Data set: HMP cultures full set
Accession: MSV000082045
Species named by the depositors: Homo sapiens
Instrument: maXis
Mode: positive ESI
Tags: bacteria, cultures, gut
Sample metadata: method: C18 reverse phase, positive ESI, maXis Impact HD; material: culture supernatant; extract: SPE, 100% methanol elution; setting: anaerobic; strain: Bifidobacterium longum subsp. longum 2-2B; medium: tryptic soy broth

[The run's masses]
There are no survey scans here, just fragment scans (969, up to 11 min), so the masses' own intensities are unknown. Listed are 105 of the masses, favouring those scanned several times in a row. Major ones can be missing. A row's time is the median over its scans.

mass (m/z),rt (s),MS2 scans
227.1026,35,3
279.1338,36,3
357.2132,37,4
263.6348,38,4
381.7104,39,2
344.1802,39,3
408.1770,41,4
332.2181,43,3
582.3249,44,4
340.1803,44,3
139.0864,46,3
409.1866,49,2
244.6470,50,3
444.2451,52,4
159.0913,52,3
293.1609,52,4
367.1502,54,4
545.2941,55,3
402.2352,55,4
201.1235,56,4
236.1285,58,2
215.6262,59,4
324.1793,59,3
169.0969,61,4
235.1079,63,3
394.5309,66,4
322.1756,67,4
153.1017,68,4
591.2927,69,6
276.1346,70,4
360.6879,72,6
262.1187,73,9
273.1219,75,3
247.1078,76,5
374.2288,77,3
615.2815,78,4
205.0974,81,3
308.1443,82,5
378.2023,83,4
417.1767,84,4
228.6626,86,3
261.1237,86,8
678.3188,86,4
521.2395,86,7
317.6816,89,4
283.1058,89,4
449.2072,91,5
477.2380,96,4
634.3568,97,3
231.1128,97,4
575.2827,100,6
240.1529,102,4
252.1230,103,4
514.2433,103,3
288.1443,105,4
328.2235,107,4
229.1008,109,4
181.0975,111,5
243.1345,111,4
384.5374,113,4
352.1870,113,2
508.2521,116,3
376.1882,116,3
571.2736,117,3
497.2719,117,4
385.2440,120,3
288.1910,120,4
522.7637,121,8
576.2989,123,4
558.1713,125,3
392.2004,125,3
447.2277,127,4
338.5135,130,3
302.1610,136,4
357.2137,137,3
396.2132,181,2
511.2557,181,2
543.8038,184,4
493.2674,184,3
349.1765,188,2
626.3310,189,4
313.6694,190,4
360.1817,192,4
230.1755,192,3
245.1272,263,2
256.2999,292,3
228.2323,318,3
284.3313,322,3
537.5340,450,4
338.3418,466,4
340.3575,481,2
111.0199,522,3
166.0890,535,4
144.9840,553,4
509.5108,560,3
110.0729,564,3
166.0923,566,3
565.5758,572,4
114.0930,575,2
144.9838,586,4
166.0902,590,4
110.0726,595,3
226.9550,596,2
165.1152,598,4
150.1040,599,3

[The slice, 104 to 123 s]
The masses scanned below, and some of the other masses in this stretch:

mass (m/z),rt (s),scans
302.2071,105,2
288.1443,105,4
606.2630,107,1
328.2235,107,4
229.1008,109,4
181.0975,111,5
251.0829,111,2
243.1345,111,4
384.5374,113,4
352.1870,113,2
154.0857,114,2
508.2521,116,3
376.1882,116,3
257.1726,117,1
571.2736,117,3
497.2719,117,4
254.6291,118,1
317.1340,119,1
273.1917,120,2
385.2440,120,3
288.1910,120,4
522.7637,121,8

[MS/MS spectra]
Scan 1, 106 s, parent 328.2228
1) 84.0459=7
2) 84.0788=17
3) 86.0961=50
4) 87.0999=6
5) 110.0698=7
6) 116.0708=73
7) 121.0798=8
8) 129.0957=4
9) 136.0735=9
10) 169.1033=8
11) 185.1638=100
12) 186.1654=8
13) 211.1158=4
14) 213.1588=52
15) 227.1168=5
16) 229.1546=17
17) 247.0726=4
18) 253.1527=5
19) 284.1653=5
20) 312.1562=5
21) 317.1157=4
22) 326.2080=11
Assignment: Ion C16H30N3O4+, likely [M+H]+ of C16H29N3O4; structure open. Likely class: Carboxylic acids and derivatives.
Peaks: 86.0961: C5H12N+; 110.0698: C5H8N3+; 116.0708: C5H10NO2+; 185.1638: C10H21N2O+; 213.1588: C11H21N2O2+; 229.1546: C11H21N2O3+; 253.1527: C13H21N2O3+
Structure candidates for C16H29N3O4 [M+H]+, most likely first: Ile-Val-Pro, CCC(C)C(N)C(=O)NC(C(=O)N1CCCC1C(=O)O)C(C)C (0.10); Val-Ile-Pro, CCC(C)C(NC(=O)C(N)C(C)C)C(=O)N1CCCC1C(=O)O (0.08); Leu-Val-Pro, CC(C)CC(N)C(=O)NC(C(=O)N1CCCC1C(=O)O)C(C)C (0.06); Val-Leu-Pro, CC(C)CC(NC(=O)C(N)C(C)C)C(=O)N1CCCC1C(=O)O (0.04); other (0.72)

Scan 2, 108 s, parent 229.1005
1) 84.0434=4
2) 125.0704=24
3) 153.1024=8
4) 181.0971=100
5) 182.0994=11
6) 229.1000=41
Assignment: Tentatively cyclo(methionylpropyl), CSCCC1NC(=O)C2CCCN2C1=O or a related isomer (C10H16N2O2S, [M+H]+).
Peaks: 84.0434: C4H6NO+; 125.0704: C6H9N2O+; 153.1024: C8H13N2O+; 181.0971: C9H13N2O2+; 229.1000: C10H17N2O2S+ precursor

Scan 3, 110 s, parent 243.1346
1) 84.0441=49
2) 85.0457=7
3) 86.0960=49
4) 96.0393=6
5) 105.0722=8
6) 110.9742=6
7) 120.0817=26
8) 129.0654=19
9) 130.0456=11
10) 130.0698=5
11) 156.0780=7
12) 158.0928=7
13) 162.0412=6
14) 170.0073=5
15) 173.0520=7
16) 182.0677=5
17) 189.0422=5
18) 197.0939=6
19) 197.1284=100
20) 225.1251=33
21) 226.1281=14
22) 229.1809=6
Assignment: Ion C11H19N2O4+, likely [M+H]+ of C11H18N2O4; structure open. Likely class: Carboxylic acids and derivatives.
Peaks: 84.0441: C4H6NO+; 86.0960: C5H12N+; 120.0817: C8H10N+; 129.0654: C5H9N2O2+; 197.1284: C10H17N2O2+
Structure candidates for C11H18N2O4 [M+H]+, most likely first: CC(C)CC1NC(=O)C(CCC(=O)O)NC1=O (0.38); Pyroglutamylleucine, CC(C)CC(NC(=O)C1CCC(=O)N1)C(=O)O (0.06); 3-(5-butan-2-yl-3,6-dioxopiperazin-2-yl)propanoic acid, CCC(C)C1NC(=O)C(CCC(=O)O)NC1=O (0.06); other (0.50)

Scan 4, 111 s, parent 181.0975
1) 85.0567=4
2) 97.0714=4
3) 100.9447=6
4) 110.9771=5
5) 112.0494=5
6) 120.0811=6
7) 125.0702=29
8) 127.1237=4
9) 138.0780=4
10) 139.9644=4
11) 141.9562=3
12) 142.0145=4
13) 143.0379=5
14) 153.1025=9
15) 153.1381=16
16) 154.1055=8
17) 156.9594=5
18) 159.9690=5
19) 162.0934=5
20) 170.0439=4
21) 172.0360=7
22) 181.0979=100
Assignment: Ion formula probably C9H13N2O2+. Possibly formed in the source.

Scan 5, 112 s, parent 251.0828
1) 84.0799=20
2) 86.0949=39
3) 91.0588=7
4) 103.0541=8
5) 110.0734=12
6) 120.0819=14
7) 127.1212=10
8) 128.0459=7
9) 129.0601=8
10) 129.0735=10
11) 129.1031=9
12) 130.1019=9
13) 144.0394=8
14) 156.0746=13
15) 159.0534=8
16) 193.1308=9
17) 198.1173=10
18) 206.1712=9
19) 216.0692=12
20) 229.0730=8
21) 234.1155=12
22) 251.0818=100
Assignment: Comes out with scan 2, and together they fit one molecule, C10H16N2O2S, as [M+H]+ there and [M+Na]+ here. That would make the ion C10H16N2NaO2S+.

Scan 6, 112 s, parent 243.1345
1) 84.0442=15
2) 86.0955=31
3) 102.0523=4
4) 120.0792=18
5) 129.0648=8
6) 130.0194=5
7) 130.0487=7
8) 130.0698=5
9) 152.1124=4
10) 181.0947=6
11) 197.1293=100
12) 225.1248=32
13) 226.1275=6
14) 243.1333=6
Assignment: Ion C11H19N2O4+, likely [M+H]+ of C11H18N2O4; structure open. Likely class: Carboxylic acids and derivatives.
Peaks: 84.0442: C4H6NO+; 86.0955: C5H12N+; 120.0792: C8H10N+; 129.0648: C5H9N2O2+; 130.0487: C5H8NO3+; 197.1293: C10H17N2O2+; 243.1333: C11H19N2O4+ precursor
Structure candidates for C11H18N2O4 [M+H]+, most likely first: CC(C)CC1NC(=O)C(CCC(=O)O)NC1=O (0.08); Pyroglutamylleucine, CC(C)CC(NC(=O)C1CCC(=O)N1)C(=O)O (0.03); other (0.89)

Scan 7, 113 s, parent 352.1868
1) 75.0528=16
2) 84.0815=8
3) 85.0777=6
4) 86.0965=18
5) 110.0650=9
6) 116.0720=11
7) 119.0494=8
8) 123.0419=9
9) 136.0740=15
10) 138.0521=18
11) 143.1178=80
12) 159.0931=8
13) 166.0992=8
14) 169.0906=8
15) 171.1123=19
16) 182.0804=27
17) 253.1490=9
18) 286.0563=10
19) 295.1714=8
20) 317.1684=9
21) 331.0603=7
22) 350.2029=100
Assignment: Ion C17H26N3O5+, likely [M+H]+ of C17H25N3O5; structure open. A better scan would help confirm this.
Peaks: 84.0815: C5H10N+; 86.0965: C5H12N+; 119.0494: C8H7O+; 143.1178: C7H15N2O+; 171.1123: C8H15N2O2+; 182.0804: C9H12NO3+
Structure candidates for C17H25N3O5 [M+H]+, most likely first: Gly-Leu-Tyr, CC(C)CC(NC(=O)CN)C(=O)NC(Cc1ccc(O)cc1)C(=O)O (0.19); Gly-Ile-Tyr, CCC(C)C(NC(=O)CN)C(=O)NC(Cc1ccc(O)cc1)C(=O)O (0.11); Val-Ala-Tyr, CC(NC(=O)C(N)C(C)C)C(=O)NC(Cc1ccc(O)cc1)C(=O)O (0.10); other (0.60)

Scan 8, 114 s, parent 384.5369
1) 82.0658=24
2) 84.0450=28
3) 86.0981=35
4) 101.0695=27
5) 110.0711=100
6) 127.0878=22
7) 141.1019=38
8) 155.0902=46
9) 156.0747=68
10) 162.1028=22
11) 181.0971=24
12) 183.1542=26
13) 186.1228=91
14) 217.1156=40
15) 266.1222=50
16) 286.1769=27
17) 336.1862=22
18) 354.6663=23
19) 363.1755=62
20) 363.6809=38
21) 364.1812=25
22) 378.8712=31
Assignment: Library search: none. No formula scored well. By mass alone: 101.0695 C4H9N2O+, 84.0450 C4H6NO+, 82.0658 C5H8N+.

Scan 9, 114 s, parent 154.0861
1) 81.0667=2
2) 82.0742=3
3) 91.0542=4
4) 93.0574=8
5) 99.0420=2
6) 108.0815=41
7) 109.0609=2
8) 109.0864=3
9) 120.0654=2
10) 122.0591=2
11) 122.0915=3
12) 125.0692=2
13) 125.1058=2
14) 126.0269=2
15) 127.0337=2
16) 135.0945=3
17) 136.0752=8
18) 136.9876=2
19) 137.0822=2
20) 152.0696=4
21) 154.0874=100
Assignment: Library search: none. Tentative formulas, best first: C8H12NO2+ 0.93. The first would be C8H11NO2 as [M+H]+. Under C8H12NO2+: fragment formulas: 136.0752 C8H10NO+, 122.0591 C7H8NO+, 108.0815 C7H10N+, 91.0542 C7H7+. Neutral losses: H2O to 136.0752, CH2O2 to 108.0815.

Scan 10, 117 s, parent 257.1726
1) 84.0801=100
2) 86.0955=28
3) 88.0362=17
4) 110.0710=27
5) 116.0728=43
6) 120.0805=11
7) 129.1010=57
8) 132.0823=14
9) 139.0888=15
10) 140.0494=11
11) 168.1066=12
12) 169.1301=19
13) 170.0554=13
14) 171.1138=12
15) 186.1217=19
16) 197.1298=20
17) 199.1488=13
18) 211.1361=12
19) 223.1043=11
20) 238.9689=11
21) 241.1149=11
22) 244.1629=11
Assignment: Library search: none. No formula scored well. By mass alone: 120.0805 C8H10N+, 86.0955 C5H12N+, 84.0801 C5H10N+.

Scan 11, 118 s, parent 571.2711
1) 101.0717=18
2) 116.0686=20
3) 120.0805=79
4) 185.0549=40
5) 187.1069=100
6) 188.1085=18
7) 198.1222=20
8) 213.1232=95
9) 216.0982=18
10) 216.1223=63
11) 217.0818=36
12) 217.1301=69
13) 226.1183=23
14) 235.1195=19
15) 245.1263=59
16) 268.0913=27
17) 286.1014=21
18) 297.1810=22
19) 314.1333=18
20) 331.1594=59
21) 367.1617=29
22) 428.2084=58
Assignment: Ion formula probably C24H39N6O10+.
Peaks: 101.0717: C4H9N2O+; 120.0805: C8H10N+; 185.0549: C7H9N2O4+; 187.1069: C8H15N2O3+; 198.1222: C9H16N3O2+; 213.1232: C10H17N2O3+; 216.0982: C8H14N3O4+; 226.1183: C10H16N3O3+; 268.0913: C11H14N3O5+; 286.1014: C11H16N3O6+; 314.1333: C13H20N3O6+

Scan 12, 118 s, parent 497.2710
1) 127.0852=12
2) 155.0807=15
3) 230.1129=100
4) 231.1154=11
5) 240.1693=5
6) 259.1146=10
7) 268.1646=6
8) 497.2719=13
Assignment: Tentatively CCC(C)C(NC(=O)C1CCCN1C(=O)CN)C(=O)N1CCCC1C(=O)NC(CC(N)=O)C(=O)O or a related isomer (C22H36N6O7, [M+H]+).
Peaks: 127.0852: C6H11N2O+; 155.0807: C7H11N2O2+; 230.1129: C9H16N3O4+; 240.1693: C12H22N3O2+; 259.1146: C8H15N6O4+; 268.1646: C13H22N3O3+; 497.2719: C22H37N6O7+ precursor

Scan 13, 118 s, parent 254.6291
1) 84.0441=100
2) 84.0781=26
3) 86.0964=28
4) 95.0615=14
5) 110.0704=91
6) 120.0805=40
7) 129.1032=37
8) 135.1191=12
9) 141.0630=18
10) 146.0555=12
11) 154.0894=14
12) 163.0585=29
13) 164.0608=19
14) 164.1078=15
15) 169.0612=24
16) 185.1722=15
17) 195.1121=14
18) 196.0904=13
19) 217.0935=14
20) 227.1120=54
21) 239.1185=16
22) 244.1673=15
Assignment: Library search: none. No formula scored well.

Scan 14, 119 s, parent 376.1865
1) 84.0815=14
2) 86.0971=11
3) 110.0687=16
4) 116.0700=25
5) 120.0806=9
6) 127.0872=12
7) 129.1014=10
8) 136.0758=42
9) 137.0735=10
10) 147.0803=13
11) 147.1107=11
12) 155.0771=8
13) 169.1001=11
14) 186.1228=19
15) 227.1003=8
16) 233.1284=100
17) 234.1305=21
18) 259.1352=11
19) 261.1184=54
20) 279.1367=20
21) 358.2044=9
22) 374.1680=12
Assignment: Ion formula probably C19H26N3O5+.
Peaks: 84.0815: C5H10N+; 86.0971: C5H12N+; 116.0700: C5H10NO2+; 120.0806: C8H10N+; 127.0872: C6H11N2O+; 129.1014: C6H13N2O+; 136.0758: C8H10NO+; 147.0803: C10H11O+; 169.1001: C13H13+; 186.1228: C8H16N3O2+; 227.1003: C10H15N2O4+; 233.1284: C13H17N2O2+; 279.1367: C17H17N3O+•
Structure candidates for C19H25N3O5 [M+H]+, most likely first: Pro-Tyr-Pro, O=C(NC(Cc1ccc(O)cc1)C(=O)N1CCCC1C(=O)O)C1CCCN1 (0.20); O=C(NC(Cc1cccc(O)c1)C(=O)N1CCCC1C(=O)O)C1CCCN1 (in silico) (0.04); O=C(NC(Cc1ccccc1O)C(=O)N1CCCC1C(=O)O)C1CCCN1 (in silico) (0.04); other (0.72)

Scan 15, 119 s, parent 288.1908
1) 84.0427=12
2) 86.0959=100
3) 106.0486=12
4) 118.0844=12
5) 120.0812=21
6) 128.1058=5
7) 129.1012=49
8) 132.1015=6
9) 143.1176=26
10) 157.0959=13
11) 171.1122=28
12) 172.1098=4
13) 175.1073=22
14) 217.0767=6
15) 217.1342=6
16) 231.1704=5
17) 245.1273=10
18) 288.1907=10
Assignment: Ion C13H26N3O4+, likely [M+H]+ of C13H25N3O4; structure open.
Peaks: 86.0959: C5H12N+; 106.0486: C3H8NO3+; 120.0812: C8H10N+; 128.1058: C7H14NO+; 129.1012: C6H13N2O+; 132.1015: C6H14NO2+; 143.1176: C7H15N2O+; 157.0959: C7H13N2O2+; 171.1122: C8H15N2O2+; 175.1073: C7H15N2O3+; 217.1342: C13H17N2O+; 231.1704: C11H23N2O3+; 288.1907: C13H26N3O4+ precursor
Structure candidates for C13H25N3O4 [M+H]+, most likely first: Gly-Val-Leu, CC(C)CC(NC(=O)C(NC(=O)CN)C(C)C)C(=O)O (0.10); Gly-Leu-Val, CC(C)CC(NC(=O)CN)C(=O)NC(C(=O)O)C(C)C (0.08); Leu-Gly-Val, CC(C)CC(N)C(=O)NCC(=O)NC(C(=O)O)C(C)C (0.07); Gly-Ile-Val, CCC(C)C(NC(=O)CN)C(=O)NC(C(=O)O)C(C)C (0.06); Gly-Val-Ile, CCC(C)C(NC(=O)C(NC(=O)CN)C(C)C)C(=O)O (0.05); other (0.64)

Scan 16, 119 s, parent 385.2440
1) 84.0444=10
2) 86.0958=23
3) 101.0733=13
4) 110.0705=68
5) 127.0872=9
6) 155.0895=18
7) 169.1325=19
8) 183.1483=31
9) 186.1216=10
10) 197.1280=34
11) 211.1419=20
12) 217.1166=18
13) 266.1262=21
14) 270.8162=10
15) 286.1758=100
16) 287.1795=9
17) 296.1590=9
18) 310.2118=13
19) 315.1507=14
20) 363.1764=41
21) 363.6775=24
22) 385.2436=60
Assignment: Ion C18H33N4O5+, likely [M+H]+ of C18H32N4O5; structure open.
Peaks: 84.0444: C4H6NO+; 86.0958: C5H12N+; 110.0705: C5H8N3+; 127.0872: C6H11N2O+; 169.1325: C9H17N2O+; 183.1483: C10H19N2O+; 197.1280: C10H17N2O2+; 211.1419: C11H19N2O2+; 217.1166: C9H17N2O4+; 266.1262: C13H18N2O4+•; 286.1758: C13H24N3O4+; 296.1590: C14H22N3O4+; 310.2118: C16H28N3O3+; 385.2436: C18H33N4O5+ precursor
Structure candidates for C18H32N4O5 [M+H]+, most likely first: CC(C)CC(NC(=O)C1CCCN1C(=O)C(N)C(C)C)C(=O)NCC(=O)O (in silico) (0.15); CCC(C)C(NC(=O)C1CCCN1C(=O)C(N)C(C)C)C(=O)NCC(=O)O (in silico) (0.04); other (0.81)

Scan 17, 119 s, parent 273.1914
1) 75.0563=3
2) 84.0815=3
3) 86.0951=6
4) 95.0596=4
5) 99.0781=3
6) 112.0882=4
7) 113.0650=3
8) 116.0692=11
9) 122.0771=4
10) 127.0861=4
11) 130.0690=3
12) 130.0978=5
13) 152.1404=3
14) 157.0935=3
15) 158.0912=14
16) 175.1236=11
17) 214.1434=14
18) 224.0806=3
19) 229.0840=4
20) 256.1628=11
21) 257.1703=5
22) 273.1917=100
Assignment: Ion C12H25N4O3+, likely [M+H]+ of C12H24N4O3; structure open. Likely class: Carboxylic acids and derivatives.
Peaks: 75.0563: C2H7N2O+; 84.0815: C5H10N+; 86.0951: C5H12N+; 95.0596: C5H7N2+; 127.0861: C6H11N2O+; 130.0978: C5H12N3O+; 158.0912: C6H12N3O2+; 175.1236: C11H15N2+; 214.1434: C11H20NO3+; 256.1628: C12H22N3O3+; 273.1917: C12H25N4O3+ precursor

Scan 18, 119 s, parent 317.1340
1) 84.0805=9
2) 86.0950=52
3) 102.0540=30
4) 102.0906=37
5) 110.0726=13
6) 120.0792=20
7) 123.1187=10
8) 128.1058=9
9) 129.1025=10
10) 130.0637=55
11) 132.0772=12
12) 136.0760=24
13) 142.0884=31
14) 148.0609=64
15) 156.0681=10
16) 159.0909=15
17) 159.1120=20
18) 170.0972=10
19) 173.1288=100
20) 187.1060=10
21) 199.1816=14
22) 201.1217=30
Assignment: Ion C13H21N2O7+, likely [M+H]+ of C13H20N2O7; structure open. A better scan would help confirm this.
Peaks: 84.0805: C5H10N+; 86.0950: C5H12N+; 102.0540: C4H8NO2+; 102.0906: C5H12NO+; 120.0792: C8H10N+; 128.1058: C7H14NO+; 129.1025: C6H13N2O+; 130.0637: C9H8N+; 136.0760: C8H10NO+; 148.0609: C5H10NO4+; 156.0681: C10H8N2+•; 159.0909: C10H11N2+; 159.1120: C7H15N2O2+; 170.0972: C12H12N+; 173.1288: C8H17N2O2+; 187.1060: C8H15N2O3+; 201.1217: C9H17N2O3+

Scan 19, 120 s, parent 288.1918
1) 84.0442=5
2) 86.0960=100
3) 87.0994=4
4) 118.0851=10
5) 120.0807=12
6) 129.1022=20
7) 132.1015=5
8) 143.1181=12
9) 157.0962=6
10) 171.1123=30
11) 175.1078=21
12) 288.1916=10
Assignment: Ion C13H26N3O4+, likely [M+H]+ of C13H25N3O4; structure open. Likely class: Polypeptides.
Peaks: 84.0442: C4H6NO+; 86.0960: C5H12N+; 118.0851: C5H12NO2+; 120.0807: C8H10N+; 129.1022: C6H13N2O+; 132.1015: C6H14NO2+; 143.1181: C7H15N2O+; 157.0962: C7H13N2O2+; 171.1123: C8H15N2O2+; 175.1078: C7H15N2O3+; 288.1916: C13H26N3O4+ precursor
Structure candidates for C13H25N3O4 [M+H]+, most likely first: Leu-Gly-Val, CC(C)CC(N)C(=O)NCC(=O)NC(C(=O)O)C(C)C (0.28); Ile-Gly-Val, CCC(C)C(N)C(=O)NCC(=O)NC(C(=O)O)C(C)C (0.17); other (0.55)

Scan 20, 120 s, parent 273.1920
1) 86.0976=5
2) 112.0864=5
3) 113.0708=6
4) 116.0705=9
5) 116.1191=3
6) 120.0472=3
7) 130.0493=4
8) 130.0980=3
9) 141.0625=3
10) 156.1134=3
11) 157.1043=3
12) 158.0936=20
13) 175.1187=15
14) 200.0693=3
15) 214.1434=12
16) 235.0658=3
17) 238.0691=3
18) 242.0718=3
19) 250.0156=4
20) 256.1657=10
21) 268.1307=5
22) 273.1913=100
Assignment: Ion C12H25N4O3+, likely [M+H]+ of C12H24N4O3; structure open.
Peaks: 112.0864: C5H10N3+; 113.0708: C5H9N2O+; 116.0705: C5H10NO2+; 130.0493: C5H8NO3+; 130.0980: C5H12N3O+; 156.1134: C7H14N3O+; 175.1187: C6H15N4O2+; 214.1434: C11H20NO3+; 256.1657: C12H22N3O3+; 273.1913: C12H25N4O3+ precursor
Structure candidates for C12H24N4O3 [M+H]+, most likely first: Arg-C6:0, CCCCCC(=O)NC(CCCNC(=N)N)C(=O)O (in silico) (0.11); CC(C)CCC(=O)NC(CCCNC(=N)N)C(=O)O (in silico) (0.03); other (0.86)

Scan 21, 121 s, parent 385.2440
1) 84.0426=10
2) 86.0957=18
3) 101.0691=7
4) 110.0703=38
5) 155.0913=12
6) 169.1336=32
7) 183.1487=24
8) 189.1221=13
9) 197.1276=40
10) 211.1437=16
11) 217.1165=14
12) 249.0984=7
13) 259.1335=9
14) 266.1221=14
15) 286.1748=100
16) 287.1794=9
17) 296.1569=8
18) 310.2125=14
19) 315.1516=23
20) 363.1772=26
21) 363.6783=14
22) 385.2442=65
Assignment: Ion C18H33N4O5+, likely [M+H]+ of C18H32N4O5; structure open. Likely class: Polypeptides.
Peaks: 86.0957: C5H12N+; 110.0703: C5H8N3+; 155.0913: C6H11N4O+; 169.1336: C9H17N2O+; 183.1487: C10H19N2O+; 189.1221: C8H17N2O3+; 197.1276: C10H17N2O2+; 211.1437: C11H19N2O2+; 217.1165: C9H17N2O4+; 259.1335: C16H19O3+; 286.1748: C13H24N3O4+; 310.2125: C16H28N3O3+; 385.2442: C18H33N4O5+ precursor
Structure candidates for C18H32N4O5 [M+H]+, most likely first: CC(C)CC(NC(=O)C1CCCN1C(=O)C(N)C(C)C)C(=O)NCC(=O)O (in silico) (0.15); CCC(C)C(NC(=O)C1CCCN1C(=O)C(N)C(C)C)C(=O)NCC(=O)O (in silico) (0.04); other (0.81)

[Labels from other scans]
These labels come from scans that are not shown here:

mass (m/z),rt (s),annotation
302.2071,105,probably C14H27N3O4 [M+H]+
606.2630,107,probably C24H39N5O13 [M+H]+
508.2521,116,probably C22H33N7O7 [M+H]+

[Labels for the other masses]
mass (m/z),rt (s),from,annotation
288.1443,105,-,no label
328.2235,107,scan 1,probably C16H29N3O4 [M+H]+
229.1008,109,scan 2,"tentatively cyclo(methionylpropyl) or an isomer, C10H16N2O2S [M+H]+"
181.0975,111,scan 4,tentatively C9H13N2O2+
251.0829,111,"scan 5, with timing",probably [M+Na]+ of the molecule that gives 229.1008 (tentatively cyclo(methionylpropyl) or an isomer)
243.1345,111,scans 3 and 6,probably C11H18N2O4 [M+H]+
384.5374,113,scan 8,no label
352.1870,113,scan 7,probably C17H25N3O5 [M+H]+
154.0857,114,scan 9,no label
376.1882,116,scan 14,tentatively C19H26N3O5+
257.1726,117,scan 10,no label
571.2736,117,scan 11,tentatively C24H39N6O10+
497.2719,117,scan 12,"tentatively CCC(C)C(NC(=O)C1CCCN1C(=O)CN)C(=O)N1CCCC1C(=O)NC(CC(N)=O)C(=O)O or an isomer, C22H36N6O7 [M+H]+"
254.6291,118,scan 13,no label
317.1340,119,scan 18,probably C13H20N2O7 [M+H]+
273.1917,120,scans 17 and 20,probably C12H24N4O3 [M+H]+
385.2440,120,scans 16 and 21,probably C18H32N4O5 [M+H]+
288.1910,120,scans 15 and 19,probably C13H25N3O4 [M+H]+
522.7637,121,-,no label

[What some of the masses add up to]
- At 109 s, 2 masses probably come from one molecule, tentatively cyclo(methionylpropyl) or an isomer (C10H16N2O2S): 229.1008 [M+H]+ and 251.0829 [M+Na]+.